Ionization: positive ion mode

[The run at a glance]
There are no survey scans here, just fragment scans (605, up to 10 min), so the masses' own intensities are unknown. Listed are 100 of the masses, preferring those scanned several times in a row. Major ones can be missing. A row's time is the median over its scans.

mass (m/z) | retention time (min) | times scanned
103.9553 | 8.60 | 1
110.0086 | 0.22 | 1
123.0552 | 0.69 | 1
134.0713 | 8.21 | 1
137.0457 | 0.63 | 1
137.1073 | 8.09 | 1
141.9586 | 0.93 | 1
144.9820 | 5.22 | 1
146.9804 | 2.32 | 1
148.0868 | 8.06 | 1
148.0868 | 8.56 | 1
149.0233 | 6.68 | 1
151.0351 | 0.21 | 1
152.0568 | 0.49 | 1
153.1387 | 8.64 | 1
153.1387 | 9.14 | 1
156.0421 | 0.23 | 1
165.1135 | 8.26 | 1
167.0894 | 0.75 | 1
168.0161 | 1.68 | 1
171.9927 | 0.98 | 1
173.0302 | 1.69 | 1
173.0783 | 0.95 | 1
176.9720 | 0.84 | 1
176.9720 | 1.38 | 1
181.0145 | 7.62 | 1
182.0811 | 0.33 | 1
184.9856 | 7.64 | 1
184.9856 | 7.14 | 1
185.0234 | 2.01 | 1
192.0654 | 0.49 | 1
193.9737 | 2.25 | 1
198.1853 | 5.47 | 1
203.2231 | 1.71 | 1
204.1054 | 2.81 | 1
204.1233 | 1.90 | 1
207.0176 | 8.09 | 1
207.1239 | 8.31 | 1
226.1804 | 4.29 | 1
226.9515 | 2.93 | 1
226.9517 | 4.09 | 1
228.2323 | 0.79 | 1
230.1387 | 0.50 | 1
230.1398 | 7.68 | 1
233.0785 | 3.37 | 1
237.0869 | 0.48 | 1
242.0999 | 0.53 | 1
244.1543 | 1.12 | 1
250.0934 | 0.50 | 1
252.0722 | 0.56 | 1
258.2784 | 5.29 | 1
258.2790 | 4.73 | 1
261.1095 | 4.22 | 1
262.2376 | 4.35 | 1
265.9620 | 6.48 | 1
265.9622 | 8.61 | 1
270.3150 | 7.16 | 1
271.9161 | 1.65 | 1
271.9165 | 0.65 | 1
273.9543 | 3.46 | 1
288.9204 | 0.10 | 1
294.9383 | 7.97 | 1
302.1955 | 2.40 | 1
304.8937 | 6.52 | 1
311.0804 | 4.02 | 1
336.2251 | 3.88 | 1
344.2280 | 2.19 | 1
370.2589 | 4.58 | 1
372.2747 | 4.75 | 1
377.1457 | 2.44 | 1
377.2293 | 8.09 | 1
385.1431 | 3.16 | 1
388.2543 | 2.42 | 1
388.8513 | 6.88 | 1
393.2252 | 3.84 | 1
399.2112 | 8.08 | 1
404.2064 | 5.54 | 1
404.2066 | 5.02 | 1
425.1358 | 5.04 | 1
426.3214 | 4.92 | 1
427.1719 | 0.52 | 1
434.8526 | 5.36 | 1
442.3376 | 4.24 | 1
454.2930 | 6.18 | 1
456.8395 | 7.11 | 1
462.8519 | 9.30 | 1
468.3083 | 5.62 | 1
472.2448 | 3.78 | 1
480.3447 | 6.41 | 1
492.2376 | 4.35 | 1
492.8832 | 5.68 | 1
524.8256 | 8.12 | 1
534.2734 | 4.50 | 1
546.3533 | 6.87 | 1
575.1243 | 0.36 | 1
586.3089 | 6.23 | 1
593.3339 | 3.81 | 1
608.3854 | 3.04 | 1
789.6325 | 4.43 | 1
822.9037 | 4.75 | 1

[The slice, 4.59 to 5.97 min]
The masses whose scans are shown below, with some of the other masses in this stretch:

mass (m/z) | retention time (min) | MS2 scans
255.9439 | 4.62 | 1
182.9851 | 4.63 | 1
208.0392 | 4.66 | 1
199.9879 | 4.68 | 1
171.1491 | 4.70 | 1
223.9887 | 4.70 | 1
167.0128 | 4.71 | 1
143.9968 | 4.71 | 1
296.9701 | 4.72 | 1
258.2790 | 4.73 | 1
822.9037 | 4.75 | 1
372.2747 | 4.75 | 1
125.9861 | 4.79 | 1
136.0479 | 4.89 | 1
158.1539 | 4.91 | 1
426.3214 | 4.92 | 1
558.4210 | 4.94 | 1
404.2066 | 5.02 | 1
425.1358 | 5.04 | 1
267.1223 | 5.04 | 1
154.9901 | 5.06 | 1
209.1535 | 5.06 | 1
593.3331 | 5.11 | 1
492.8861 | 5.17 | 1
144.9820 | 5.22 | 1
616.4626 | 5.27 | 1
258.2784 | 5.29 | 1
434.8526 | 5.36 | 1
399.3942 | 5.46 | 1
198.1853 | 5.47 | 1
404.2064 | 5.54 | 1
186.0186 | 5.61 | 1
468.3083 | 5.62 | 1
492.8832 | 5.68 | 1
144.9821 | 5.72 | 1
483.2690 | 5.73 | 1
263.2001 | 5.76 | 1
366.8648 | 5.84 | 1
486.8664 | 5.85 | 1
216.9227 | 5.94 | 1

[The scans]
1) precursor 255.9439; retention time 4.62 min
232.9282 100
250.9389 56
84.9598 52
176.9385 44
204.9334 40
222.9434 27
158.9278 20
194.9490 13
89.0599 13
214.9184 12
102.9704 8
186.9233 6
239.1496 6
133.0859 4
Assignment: Reads as inorganic or metal-containing ion.

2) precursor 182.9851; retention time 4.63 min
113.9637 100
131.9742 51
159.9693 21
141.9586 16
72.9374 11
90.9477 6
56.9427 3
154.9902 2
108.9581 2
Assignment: Reads as inorganic or metal-containing ion.

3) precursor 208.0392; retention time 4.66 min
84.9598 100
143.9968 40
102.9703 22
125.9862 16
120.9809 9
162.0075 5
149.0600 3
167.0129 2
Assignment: Probably not a sample metabolite as such: calcium adduct ion, CaC7H10N3O2+.

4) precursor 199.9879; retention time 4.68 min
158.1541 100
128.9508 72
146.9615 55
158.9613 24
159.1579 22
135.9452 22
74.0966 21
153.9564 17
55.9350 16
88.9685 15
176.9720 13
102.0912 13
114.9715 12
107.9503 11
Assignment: Probably not a sample metabolite as such: iron adduct ion, FeC5H8N2O3+.

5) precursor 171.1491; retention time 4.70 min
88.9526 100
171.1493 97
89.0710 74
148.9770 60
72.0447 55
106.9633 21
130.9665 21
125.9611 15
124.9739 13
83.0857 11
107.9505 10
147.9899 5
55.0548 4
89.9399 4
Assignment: C9H19N2O+; most likely C9H18N2O as [M+H]+. No structure assigned. Much of the strong signal is not assigned to this ion.

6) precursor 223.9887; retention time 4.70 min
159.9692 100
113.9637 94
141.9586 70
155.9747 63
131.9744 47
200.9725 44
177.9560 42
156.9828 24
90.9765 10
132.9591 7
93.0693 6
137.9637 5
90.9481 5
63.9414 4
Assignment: Reads as inorganic or metal-containing ion.

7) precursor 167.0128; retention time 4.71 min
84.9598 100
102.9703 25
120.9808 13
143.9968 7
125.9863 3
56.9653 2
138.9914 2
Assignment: Reads as inorganic or metal-containing ion.

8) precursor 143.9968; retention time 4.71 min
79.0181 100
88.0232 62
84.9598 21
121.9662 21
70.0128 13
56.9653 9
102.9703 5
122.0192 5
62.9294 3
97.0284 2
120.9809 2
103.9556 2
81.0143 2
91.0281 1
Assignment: Reads as inorganic or metal-containing ion. This scan alone may not settle the call.

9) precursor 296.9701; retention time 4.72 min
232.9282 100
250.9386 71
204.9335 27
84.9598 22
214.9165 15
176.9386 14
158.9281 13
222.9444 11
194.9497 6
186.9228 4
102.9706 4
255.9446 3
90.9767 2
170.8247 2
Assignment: Reads as inorganic or metal-containing ion.

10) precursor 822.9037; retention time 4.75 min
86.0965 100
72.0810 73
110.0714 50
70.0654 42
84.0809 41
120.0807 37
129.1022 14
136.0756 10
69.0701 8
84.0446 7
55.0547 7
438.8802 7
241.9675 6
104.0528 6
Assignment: Not annotated.

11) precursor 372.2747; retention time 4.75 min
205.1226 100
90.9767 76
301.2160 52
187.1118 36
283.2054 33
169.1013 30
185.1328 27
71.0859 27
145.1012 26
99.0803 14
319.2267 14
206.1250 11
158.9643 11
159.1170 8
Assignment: Composition C20H38NO5+; not identified further. Class: Fatty Acyls.
Annotated peaks:
  319.2267 = C20H31O3+ (2 H2O + NH3 lost)
  301.2160 = C20H29O2+
  283.2054 = C20H27O+
  187.1118 = C13H15O+
  185.1328 = C14H17+
  169.1013 = C13H13+
  159.1170 = C12H15+
  145.1012 = C11H13+
  99.0803 = C6H11O+
  71.0859 = C5H11+

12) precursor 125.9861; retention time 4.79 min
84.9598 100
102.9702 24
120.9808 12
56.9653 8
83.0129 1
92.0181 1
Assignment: Probably not a sample metabolite as such: calcium adduct ion, CaC3H4NO2+.

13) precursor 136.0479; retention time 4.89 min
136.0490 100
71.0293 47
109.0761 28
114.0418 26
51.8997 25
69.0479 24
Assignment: Composition C4H7N3NaO+; not identified further. This ion alone may not settle the call.

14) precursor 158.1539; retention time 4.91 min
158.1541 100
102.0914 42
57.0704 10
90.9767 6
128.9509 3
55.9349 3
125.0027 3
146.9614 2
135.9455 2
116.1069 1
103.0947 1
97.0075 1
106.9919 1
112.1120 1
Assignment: Composition C9H20NO+; not identified further. This scan alone may not settle the call.
Annotated peaks:
  158.1541 = C9H20NO+ (precursor)
  102.0914 = C5H12NO+ (C4H8 lost)
  57.0704 = C4H9+

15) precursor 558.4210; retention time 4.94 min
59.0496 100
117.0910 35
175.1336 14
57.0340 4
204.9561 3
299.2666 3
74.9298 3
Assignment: [M+NH4]+ of C27H56O10, probably PPG (9), CC(O)COC(C)COC(C)COC(C)COC(C)COC(C)COC(C)COC(C)COC(C)CO. Class: Organooxygen compounds.
Annotated peaks:
  175.1336 = C9H19O3+
  117.0910 = C6H13O2+
  59.0496 = C3H7O+
Possible structures for C27H56O10 [M+NH4]+ (probability):
  PPG (9), CC(O)COC(C)COC(C)COC(C)COC(C)COC(C)COC(C)COC(C)COC(C)CO: 0.78
  other: 0.22

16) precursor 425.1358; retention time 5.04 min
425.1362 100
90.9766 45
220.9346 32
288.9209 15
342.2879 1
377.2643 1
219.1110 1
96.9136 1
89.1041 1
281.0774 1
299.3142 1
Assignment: Composition C22H26KO6+; not identified further. This ion alone may not settle the call.

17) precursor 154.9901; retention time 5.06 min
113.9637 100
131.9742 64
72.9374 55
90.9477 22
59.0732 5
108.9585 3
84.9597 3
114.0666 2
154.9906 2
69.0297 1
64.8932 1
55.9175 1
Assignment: Reads as inorganic or metal-containing ion.

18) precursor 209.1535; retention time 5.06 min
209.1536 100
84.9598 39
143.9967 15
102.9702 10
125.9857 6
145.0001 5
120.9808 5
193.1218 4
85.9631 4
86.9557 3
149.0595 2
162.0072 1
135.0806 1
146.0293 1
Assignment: Composition C13H21O2+; not identified further. This ion alone may not settle the call.

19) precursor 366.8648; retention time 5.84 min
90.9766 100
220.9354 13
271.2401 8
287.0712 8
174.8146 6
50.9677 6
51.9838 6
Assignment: Reads as inorganic or metal-containing ion.

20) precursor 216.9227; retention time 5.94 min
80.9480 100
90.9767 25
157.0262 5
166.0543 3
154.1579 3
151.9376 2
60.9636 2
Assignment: Probably not a sample metabolite as such: salt cluster ion, C2H2O4ClNa4+.

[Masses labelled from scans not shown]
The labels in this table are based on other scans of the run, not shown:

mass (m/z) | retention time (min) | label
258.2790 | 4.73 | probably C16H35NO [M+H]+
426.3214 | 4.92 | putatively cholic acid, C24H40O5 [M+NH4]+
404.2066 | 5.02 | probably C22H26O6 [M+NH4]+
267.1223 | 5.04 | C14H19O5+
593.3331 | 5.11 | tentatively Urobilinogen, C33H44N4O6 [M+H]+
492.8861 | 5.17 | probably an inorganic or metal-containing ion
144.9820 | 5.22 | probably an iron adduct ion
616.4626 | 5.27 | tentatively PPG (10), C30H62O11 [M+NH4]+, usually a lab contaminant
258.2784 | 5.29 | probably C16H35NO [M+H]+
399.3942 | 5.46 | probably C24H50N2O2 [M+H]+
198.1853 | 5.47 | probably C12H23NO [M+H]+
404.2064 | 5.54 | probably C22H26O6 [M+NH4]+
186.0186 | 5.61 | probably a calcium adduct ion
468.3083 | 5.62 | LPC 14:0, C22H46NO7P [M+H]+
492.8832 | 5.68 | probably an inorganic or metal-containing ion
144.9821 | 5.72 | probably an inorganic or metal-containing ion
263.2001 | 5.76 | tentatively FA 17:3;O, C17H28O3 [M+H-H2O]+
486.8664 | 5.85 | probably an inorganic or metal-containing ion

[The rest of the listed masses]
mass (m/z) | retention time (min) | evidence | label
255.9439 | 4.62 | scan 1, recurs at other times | probably an inorganic or metal-containing ion (perhaps background, or a peak's tail)
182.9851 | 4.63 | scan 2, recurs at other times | probably an inorganic or metal-containing ion (perhaps background, or a peak's tail)
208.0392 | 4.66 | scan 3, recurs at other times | probably a calcium adduct ion (perhaps background, or a peak's tail)
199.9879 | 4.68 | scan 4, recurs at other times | probably an iron adduct ion (perhaps background, or a peak's tail)
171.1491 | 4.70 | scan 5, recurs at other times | probably C9H18N2O [M+H]+ (the spectrum may be mixed) (perhaps background, or a peak's tail)
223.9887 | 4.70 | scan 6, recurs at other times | probably an inorganic or metal-containing ion (perhaps background, or a peak's tail)
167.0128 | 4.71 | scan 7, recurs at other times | probably an inorganic or metal-containing ion (perhaps background, or a peak's tail)
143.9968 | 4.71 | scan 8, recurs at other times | probably an inorganic or metal-containing ion (perhaps background, or a peak's tail)
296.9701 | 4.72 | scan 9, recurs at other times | probably an inorganic or metal-containing ion (perhaps background, or a peak's tail)
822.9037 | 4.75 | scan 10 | unassigned
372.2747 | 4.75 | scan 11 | C20H38NO5+
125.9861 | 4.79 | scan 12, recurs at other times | probably a calcium adduct ion (perhaps background, or a peak's tail)
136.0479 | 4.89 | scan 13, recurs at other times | probably C4H7N3NaO+ (perhaps background, or a peak's tail)
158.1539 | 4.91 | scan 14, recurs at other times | probably C9H20NO+ (perhaps background, or a peak's tail)
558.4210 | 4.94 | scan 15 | likely PPG (9), C27H56O10 [M+NH4]+, usually a lab contaminant
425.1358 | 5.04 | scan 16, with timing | probably [M+K]+ of the molecule that gives 404.2066 (C22H26O6)
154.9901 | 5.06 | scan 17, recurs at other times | probably an inorganic or metal-containing ion (perhaps background, or a peak's tail)
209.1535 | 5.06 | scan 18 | probably C13H21O2+
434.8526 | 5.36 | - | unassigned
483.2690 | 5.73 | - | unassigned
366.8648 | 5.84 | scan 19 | probably an inorganic or metal-containing ion
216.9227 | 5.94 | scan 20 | probably a salt cluster ion

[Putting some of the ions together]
- At 5.02 min, 2 masses probably come from one molecule, C22H26O6: 404.2066 [M+NH4]+ and 425.1358 [M+K]+.